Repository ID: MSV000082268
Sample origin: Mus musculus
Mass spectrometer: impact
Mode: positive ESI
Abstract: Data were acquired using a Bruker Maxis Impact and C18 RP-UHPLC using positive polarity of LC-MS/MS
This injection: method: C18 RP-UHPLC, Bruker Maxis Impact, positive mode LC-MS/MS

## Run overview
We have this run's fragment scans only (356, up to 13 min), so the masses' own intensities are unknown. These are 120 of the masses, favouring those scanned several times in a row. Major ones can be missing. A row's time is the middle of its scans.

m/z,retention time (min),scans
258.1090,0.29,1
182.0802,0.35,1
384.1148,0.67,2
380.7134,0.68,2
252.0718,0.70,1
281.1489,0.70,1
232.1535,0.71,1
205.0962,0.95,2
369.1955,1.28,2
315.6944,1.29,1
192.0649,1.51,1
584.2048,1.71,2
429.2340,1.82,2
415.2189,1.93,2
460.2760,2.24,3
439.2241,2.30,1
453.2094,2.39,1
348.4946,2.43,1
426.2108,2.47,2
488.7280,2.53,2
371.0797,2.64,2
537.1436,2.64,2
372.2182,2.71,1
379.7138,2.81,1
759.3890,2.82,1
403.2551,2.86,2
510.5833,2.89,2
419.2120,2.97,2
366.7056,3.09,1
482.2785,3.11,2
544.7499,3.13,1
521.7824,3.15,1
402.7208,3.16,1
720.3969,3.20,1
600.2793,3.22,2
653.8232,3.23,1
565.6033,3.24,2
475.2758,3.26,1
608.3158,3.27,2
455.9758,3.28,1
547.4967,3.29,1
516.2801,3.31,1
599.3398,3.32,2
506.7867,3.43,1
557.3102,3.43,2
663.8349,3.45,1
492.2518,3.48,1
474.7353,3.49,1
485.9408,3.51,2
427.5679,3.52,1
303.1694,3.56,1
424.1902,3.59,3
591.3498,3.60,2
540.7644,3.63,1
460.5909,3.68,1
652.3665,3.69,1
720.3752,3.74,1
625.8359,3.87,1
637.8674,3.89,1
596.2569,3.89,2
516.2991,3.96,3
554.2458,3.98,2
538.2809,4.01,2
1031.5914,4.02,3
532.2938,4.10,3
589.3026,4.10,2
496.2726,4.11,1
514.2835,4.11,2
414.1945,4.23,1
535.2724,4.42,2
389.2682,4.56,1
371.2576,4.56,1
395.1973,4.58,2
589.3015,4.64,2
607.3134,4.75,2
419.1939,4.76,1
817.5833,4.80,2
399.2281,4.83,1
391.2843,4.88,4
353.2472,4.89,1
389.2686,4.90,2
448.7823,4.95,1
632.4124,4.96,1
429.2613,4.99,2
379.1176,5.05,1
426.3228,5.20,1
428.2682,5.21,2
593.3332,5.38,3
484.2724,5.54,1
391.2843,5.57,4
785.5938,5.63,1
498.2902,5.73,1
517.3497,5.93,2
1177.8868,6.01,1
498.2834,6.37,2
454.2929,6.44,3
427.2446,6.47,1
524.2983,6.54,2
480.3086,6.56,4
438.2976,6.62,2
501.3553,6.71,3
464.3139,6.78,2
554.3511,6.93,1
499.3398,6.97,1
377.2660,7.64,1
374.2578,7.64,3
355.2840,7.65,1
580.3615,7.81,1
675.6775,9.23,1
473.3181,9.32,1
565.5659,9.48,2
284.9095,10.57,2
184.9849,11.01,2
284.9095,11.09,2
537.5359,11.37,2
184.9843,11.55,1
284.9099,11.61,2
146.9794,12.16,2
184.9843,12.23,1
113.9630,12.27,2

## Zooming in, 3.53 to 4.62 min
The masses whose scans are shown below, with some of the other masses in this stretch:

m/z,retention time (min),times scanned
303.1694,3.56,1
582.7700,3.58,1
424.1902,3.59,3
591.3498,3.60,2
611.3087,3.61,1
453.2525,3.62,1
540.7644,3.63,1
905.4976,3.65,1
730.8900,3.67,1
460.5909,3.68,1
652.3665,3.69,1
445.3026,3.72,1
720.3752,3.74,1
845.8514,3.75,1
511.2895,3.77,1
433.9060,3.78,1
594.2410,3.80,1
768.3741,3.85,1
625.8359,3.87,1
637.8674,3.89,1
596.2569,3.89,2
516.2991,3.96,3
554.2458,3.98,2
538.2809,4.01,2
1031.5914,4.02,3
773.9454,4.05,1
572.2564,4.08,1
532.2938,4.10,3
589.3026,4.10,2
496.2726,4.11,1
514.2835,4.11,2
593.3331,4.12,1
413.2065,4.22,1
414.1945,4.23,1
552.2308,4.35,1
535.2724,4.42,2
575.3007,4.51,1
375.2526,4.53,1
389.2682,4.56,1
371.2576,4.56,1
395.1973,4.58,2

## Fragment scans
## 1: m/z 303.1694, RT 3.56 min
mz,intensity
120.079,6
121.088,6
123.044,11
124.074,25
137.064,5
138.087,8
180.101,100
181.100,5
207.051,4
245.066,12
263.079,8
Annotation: Best ion formula, uncertain: C17H23N2O3+. Estimated probability 0.53.
Annotated peaks: 181.100 C14H13+ | 180.101 C10H14NO2+ | 124.074 C7H10NO+ | 123.044 C7H7O2+

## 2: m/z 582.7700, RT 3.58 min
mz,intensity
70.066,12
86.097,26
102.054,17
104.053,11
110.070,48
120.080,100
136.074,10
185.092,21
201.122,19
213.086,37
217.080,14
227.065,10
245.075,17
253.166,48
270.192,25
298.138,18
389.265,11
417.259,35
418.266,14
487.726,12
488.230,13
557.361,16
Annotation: By mass alone: 120.080 C8H10N+, 110.070 C5H8N3+, 102.054 C4H8NO2+, 86.097 C5H12N+. Often a marker: 120.080 (phenylalanine immonium), 110.070 (histidine immonium), 86.097 (leucine or isoleucine immonium); isomers are possible.

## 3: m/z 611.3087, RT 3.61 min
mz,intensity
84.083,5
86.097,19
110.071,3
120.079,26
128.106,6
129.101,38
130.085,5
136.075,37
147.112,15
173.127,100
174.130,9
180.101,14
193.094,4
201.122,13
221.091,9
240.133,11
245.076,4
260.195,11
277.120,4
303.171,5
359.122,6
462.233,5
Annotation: Best ion formula, uncertain: C30H44N4NaO8+. Another ion of the same compound would help confirm this. Estimated probability 0.60.
Annotated peaks: 462.233 C25H33N3NaO4+ | 303.171 C20H24NaO+ | 260.195 C12H26N3O3+ | 221.091 C11H13N2O3+ | 201.122 C9H17N2O3+ | 180.101 C10H14NO2+ | 173.127 C8H17N2O2+ | 147.112 C6H15N2O2+ | 136.075 C8H10NO+ | 130.085 C6H12NO2+ | 129.101 C6H13N2O+ | 128.106 C7H14NO+ | 120.079 C8H10N+ | 86.097 C5H12N+

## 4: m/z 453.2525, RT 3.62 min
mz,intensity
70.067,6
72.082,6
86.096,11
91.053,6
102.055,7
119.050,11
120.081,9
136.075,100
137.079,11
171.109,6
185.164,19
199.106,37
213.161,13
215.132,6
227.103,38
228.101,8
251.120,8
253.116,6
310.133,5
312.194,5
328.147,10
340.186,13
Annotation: By mass alone: 120.081 C8H10N+, 102.055 C4H8NO2+, 91.053 C7H7+, 86.096 C5H12N+.

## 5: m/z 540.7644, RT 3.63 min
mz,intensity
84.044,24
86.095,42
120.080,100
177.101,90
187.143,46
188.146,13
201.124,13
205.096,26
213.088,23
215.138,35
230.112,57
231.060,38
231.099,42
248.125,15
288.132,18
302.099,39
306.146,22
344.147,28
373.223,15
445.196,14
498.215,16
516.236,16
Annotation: By mass alone: 120.080 C8H10N+, 86.095 C5H12N+, 84.044 C4H6NO+. Often a marker: 120.080 (phenylalanine immonium), 86.095 (leucine or isoleucine immonium), 84.044 (glutamate or glutamine fragment); isomers are possible.

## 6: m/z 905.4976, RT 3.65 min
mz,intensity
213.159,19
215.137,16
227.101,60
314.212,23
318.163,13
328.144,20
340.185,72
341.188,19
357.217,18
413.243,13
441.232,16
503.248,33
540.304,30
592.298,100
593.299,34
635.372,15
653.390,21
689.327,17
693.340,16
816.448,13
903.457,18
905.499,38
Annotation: Best ion formula, uncertain: C43H69N8O13+. Estimated probability 0.65.
Annotated peaks: 905.499 precursor | 592.298 C33H42N3O7+ | 540.304 C30H42N3O6+ | 314.212 C9H28N7O5+ | 215.137 C10H19N2O3+ | 213.159 C11H21N2O2+

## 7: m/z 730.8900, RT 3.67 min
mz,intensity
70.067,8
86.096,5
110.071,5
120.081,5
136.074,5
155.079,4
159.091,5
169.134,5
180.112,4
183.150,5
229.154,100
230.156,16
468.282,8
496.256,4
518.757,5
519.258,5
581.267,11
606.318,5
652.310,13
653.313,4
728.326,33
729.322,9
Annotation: By mass alone: 120.081 C8H10N+, 86.096 C5H12N+.

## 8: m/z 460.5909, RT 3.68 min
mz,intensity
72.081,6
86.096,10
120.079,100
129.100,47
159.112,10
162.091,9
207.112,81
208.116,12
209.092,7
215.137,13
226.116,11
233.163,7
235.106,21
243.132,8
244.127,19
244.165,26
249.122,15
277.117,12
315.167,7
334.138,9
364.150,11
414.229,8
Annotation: By mass alone: 120.079 C8H10N+, 86.096 C5H12N+, 72.081 C4H10N+. Often a marker: 120.079 (phenylalanine immonium); isomers are possible.

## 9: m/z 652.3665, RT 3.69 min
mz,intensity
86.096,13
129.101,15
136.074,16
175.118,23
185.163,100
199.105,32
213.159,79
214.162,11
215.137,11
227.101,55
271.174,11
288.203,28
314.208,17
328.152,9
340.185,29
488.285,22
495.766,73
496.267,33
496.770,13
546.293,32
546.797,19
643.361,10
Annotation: By mass alone: 86.096 C5H12N+.

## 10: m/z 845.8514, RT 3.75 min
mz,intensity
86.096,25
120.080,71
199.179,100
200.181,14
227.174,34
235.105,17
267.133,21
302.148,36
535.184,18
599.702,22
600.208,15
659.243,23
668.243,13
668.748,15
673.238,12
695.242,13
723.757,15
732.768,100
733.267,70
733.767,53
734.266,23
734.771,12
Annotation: By mass alone: 120.080 C8H10N+, 86.096 C5H12N+. Often a marker: 120.080 (phenylalanine immonium), 86.096 (leucine or isoleucine immonium); isomers are possible.

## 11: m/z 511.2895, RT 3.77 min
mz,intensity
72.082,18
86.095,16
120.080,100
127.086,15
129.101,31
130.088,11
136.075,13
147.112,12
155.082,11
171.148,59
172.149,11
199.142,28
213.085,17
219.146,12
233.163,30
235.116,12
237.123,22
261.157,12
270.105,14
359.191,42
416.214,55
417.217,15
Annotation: By mass alone: 171.148 C9H19N2O+, 147.112 C6H15N2O2+, 136.075 C8H10NO+, 127.086 C6H11N2O+, 120.080 C8H10N+, 86.095 C5H12N+. Often a marker: 120.080 (phenylalanine immonium), 86.095 (leucine or isoleucine immonium); isomers are possible.

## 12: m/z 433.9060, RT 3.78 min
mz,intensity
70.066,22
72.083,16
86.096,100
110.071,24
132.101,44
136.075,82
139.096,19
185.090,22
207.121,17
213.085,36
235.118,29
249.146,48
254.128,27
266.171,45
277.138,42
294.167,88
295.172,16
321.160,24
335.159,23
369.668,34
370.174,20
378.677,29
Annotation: By mass alone: 86.096 C5H12N+. Often a marker: 86.096 (leucine or isoleucine immonium); isomers are possible.

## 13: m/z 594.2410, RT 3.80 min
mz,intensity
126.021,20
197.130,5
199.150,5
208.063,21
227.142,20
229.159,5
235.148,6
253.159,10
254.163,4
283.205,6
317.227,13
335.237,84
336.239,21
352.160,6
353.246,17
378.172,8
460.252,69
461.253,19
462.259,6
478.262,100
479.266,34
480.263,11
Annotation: Ion C26H44NO10S2+, likely [M+H]+ of C26H43NO10S2; structure open. Estimated probability 0.86. Likely class: Steroids and steroid derivatives.
Annotated peaks: 353.246 C24H33O2+ | 335.237 C21H35OS+ | 317.227 C21H33S+ | 283.205 C20H27O+ | 235.148 C18H19+ | 229.159 C13H25OS+ | 227.142 C16H19O+ | 208.063 C7H14NO4S+ | 199.150 C12H23S+ | 126.021 C2H8NO3S+
Structure candidates for C26H43NO10S2 [M+H]+, most likely first: CC(CCC(=O)NCCS(=O)(=O)O)C1CCC2C3C(=O)CC4CC(OS(=O)(=O)O)CCC4(C)C3CC(O)C12C (in silico), p=4% | CC(CCC(=O)NCCS(=O)(=O)O)C1CCC2C3C(OS(=O)(=O)O)CC4CC(=O)CCC4(C)C3CC(O)C12C (in silico), p=3% | CC(CCC(=O)NCCS(=O)(=O)O)C1CCC2C3C(O)CC4CC(=O)CCC4(C)C3CC(OS(=O)(=O)O)C12C (in silico), p=3% | none of these, p=90%

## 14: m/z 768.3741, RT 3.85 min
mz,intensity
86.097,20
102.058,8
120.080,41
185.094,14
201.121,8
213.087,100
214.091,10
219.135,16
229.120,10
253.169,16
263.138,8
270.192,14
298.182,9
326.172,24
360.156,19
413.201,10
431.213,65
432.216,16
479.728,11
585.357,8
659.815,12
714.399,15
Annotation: By mass alone: 120.080 C8H10N+, 86.097 C5H12N+. Often a marker: 120.080 (phenylalanine immonium), 86.097 (leucine or isoleucine immonium); isomers are possible.

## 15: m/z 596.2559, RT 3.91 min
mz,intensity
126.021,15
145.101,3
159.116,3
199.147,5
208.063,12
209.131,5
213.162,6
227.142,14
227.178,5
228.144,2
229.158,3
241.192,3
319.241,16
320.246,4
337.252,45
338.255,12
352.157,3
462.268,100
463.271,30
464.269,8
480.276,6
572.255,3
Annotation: Tentatively 3-Sulfocholyltaurine, CC(CCC(=O)NCCS(=O)(=O)O)C1CCC2C3C(O)CC4CC(OS(=O)(=O)O)CCC4(C)C3CC(O)C12C or a related isomer (C26H45NO10S2, [M+H]+). Estimated probability 0.53. Likely class: Steroids and steroid derivatives.
Annotated peaks: 319.241 C24H31+ | 227.178 C17H23+ | 227.142 C16H19O+ | 213.162 C16H21+ | 209.131 C16H17+ | 208.063 C7H14NO4S+ | 199.147 C15H19+ | 126.021 C2H8NO3S+
Structure candidates for C26H45NO10S2 [M+H]+, most likely first: 3-Sulfocholyltaurine, CC(CCC(=O)NCCS(=O)(=O)O)C1CCC2C3C(O)CC4CC(OS(=O)(=O)O)CCC4(C)C3CC(O)C12C, p=40% | CC(CCC(=O)NCCS(=O)(=O)O)C1CCC2C3C(OS(=O)(=O)O)CC4CC(O)CCC4(C)C3CC(O)C12C, p=13% | CC(CCC(=O)NCCS(=O)(=O)O)C1CCC2C3C(OS(=O)(=O)O)C(O)C4CC(O)CCC4(C)C3CCC12C, p=6% | none of these, p=41%

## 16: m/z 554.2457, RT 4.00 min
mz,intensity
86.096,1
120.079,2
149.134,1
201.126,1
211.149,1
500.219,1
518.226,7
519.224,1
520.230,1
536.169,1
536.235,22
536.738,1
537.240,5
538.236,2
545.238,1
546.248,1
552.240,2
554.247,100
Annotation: Candidate ion formulas, none certain: C30H34F2N3O5+ 0.09.

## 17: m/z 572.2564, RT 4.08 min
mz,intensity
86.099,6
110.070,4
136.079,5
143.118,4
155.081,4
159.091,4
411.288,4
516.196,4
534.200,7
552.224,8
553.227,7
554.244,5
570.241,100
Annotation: Candidate ion formulas, none certain: C33H38N3O4S+ 0.11.

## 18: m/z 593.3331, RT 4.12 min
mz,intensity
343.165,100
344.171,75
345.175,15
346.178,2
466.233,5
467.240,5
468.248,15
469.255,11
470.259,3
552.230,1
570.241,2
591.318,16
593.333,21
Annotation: Ion C33H45N4O6+, likely [M+H]+ of C33H44N4O6; structure open. Estimated probability 0.88. Likely class: Tetrapyrroles and derivatives.
Annotated peaks: 593.333 precursor | 469.255 C28H37O6+ | 467.240 C28H35O6+ | 344.171 C19H24N2O4+• | 343.165 C19H23N2O4+
Structure candidates for C33H44N4O6 [M+H]+, most likely first: CCC1=C(C)C(=O)NC1CC1=NC(=Cc2[nH]c(CC3NC(=O)C(CC)C3C)c(C)c2CCC(=O)O)C(CCC(=O)O)=C1C (in silico), p=12% | CCC=C(C)C(Cc1[nH]c(C=C2N=C(CC3NC(=O)C(C)=C3CC)C(C)=C2CCC(=O)O)c(CCC(=O)O)c1C)NC=O, p=4% | none of these, p=84%

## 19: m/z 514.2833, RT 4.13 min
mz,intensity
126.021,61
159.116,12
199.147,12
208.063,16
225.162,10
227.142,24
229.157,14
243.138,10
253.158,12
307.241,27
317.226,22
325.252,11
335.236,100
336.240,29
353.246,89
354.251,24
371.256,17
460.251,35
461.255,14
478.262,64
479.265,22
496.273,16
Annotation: [M+H]+ of C26H43NO7S; best candidate, uncertain: 7-oxo-taurodeoxycholate, CC(CCC(=O)NCCS(=O)(=O)O)C1CCC2C3C(=O)CC4CC(O)CCC4(C)C3CC(O)C12C. Estimated probability 0.69. Likely class: Steroids and steroid derivatives.
Annotated peaks: 478.262 C26H40NO5S+ (loss of 2 H2O) | 460.251 C26H38NO4S+ (loss of 3 H2O) | 371.256 C24H35O3+ | 353.246 C24H33O2+ | 335.236 C24H31O+ | 317.226 C24H29+ | 307.241 C23H31+ | 253.158 C18H21O+ | 243.138 C16H19O2+ | 229.157 C16H21O+ | 227.142 C16H19O+ | 225.162 C17H21+ | 208.063 C7H14NO4S+ | 199.147 C15H19+ | 159.116 C12H15+ | 126.021 C2H8NO3S+
Structure candidates for C26H43NO7S [M+H]+, most likely first: 7-oxo-taurodeoxycholate, CC(CCC(=O)NCCS(=O)(=O)O)C1CCC2C3C(=O)CC4CC(O)CCC4(C)C3CC(O)C12C, p=69% | none of these, p=31%

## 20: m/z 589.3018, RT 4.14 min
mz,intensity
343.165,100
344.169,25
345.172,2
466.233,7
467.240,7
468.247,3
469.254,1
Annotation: [M+H]+ of C33H40N4O6; best candidate, uncertain: C=CC1=C(C)C(CC2=NC(=Cc3[nH]c(CC4NC(=O)C(C)=C4CC)c(C)c3CCC(=O)O)C(CCC(=O)O)=C2C)NC1=O. Estimated probability 0.55. Likely class: Tetrapyrroles and derivatives.
Annotated peaks: 343.165 C19H23N2O4+
Structure candidates for C33H40N4O6 [M+H]+, most likely first: C=CC1=C(C)C(CC2=NC(=Cc3[nH]c(CC4NC(=O)C(C)=C4CC)c(C)c3CCC(=O)O)C(CCC(=O)O)=C2C)NC1=O, p=55% | none of these, p=45%

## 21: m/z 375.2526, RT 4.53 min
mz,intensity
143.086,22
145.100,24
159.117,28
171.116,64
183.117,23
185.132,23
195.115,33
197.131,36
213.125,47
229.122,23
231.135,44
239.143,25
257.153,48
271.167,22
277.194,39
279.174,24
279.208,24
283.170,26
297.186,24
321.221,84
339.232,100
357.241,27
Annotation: Composition C23H35O4+; not identified further. Estimated probability 1.00. Likely class: Steroids and steroid derivatives.
Annotated peaks: 357.241 C23H33O3+ (loss of H2O) | 321.221 C23H29O+ (loss of 3 H2O) | 279.208 C21H27+ | 277.194 C21H25+ | 271.167 C18H23O2+ | 257.153 C17H21O2+ | 231.135 C15H19O2+ | 229.122 C15H17O2+ | 213.125 C15H17O+ | 197.131 C15H17+ | 195.115 C15H15+ | 185.132 C14H17+ | 183.117 C14H15+ | 171.116 C13H15+ | 145.100 C11H13+ | 143.086 C11H11+
Structure candidates, most likely first: CC(CC(=O)O)C1CCC2C3C(=O)CC4CC(O)CCC4(C)C3CC(O)C12C as [M+H-H2O]+, p=40% | CC12CCC(O)CC1CCC1C2CC(O)C2(C)C(C3=CC(=O)OC3)CCC12 as [M+H]+, p=7% | Digitoxigenin, CC12CCC(O)CC1CCC1C2CCC2(C)C(C3=CC(=O)OC3)CCC12O as [M+H]+, p=4% | CC12CCC(O)CC1CC(=O)C1C2CC(O)C2(C)C(CCCC(=O)O)CCC12 as [M+H-H2O]+, p=3% | none of these, p=46%

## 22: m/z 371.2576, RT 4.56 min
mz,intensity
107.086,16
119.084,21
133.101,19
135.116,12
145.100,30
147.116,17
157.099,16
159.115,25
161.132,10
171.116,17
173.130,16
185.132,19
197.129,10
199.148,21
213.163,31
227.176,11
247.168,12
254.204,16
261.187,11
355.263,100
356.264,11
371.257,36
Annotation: Composition C24H35O3+; not identified further. Estimated probability 1.00. Likely class: Steroids and steroid derivatives.
Annotated peaks: 371.257 precursor | 247.168 C16H23O2+ | 213.163 C16H21+ | 199.148 C15H19+ | 185.132 C14H17+ | 171.116 C13H15+ | 161.132 C12H17+ | 159.115 C12H15+ | 157.099 C12H13+ | 147.116 C11H15+ | 145.100 C11H13+ | 135.116 C10H15+ | 133.101 C10H13+ | 119.084 C9H11+

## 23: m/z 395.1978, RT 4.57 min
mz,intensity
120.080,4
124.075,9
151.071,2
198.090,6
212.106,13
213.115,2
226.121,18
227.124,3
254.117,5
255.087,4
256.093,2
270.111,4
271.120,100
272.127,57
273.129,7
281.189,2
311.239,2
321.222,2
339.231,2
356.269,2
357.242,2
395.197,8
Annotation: Ion C23H27N2O4+, likely [M+H]+ of C23H26N2O4; structure open. A better scan would help confirm this. Estimated probability 0.71.
Annotated peaks: 395.197 precursor | 272.127 C16H18NO3+ | 271.120 C16H17NO3+• | 270.111 C16H16NO3+ | 254.117 C16H16NO2+ | 226.121 C15H16NO+ | 212.106 C14H14NO+ | 198.090 C13H12NO+ | 124.075 C7H10NO+

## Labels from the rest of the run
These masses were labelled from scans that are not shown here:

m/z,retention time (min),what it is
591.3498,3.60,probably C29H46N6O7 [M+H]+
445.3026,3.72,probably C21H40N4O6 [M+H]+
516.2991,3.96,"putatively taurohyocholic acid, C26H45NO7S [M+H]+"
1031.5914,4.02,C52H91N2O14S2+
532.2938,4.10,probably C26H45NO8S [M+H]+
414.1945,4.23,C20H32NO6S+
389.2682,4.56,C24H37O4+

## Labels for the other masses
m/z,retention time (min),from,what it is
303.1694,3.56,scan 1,tentatively C17H23N2O3+
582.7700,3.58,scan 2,not assigned
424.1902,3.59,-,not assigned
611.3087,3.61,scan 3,tentatively C30H44N4NaO8+
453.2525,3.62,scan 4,not assigned
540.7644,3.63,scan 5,not assigned
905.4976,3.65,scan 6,tentatively C43H69N8O13+
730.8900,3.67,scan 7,not assigned
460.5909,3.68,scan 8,not assigned
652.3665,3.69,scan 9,not assigned
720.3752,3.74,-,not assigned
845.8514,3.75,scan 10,not assigned
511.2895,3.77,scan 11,not assigned
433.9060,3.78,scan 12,not assigned
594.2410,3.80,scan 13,probably C26H43NO10S2 [M+H]+
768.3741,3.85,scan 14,not assigned
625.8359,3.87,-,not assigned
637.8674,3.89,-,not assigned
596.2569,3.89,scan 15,"tentatively 3-Sulfocholyltaurine or an isomer, C26H45NO10S2 [M+H]+"
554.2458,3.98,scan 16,not assigned
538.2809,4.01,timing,probably [M+Na]+ of the molecule that gives 516.2991 (putatively taurohyocholic acid)
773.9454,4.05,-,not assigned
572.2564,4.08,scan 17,not assigned
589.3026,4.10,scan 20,"tentatively C=CC1=C(C)C(CC2=NC(=Cc3[nH]c(CC4NC(=O)C(C)=C4CC)c(C)c3CCC(=O)O)C(CCC(=O)O)=C2C)NC1=O, C33H40N4O6 [M+H]+"
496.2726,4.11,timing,probably [M+H-H2O]+ of the molecule that gives 514.2835 (tentatively 7-oxo-taurodeoxycholate)
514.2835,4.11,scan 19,"tentatively 7-oxo-taurodeoxycholate, C26H43NO7S [M+H]+"
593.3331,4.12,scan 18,probably C33H44N4O6 [M+H]+
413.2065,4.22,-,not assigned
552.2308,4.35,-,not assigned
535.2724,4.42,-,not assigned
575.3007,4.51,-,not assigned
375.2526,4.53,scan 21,C23H35O4+
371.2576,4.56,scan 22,C24H35O3+
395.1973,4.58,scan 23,probably C23H26N2O4 [M+H]+

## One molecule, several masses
- At 3.96 min, 2 masses probably come from one molecule, putatively taurohyocholic acid (C26H45NO7S): 516.2991 [M+H]+ and 538.2809 [M+Na]+.
- At 4.11 min, 2 masses probably come from one molecule, tentatively 7-oxo-taurodeoxycholate (C26H43NO7S): 514.2835 [M+H]+ and 496.2726 [M+H-H2O]+.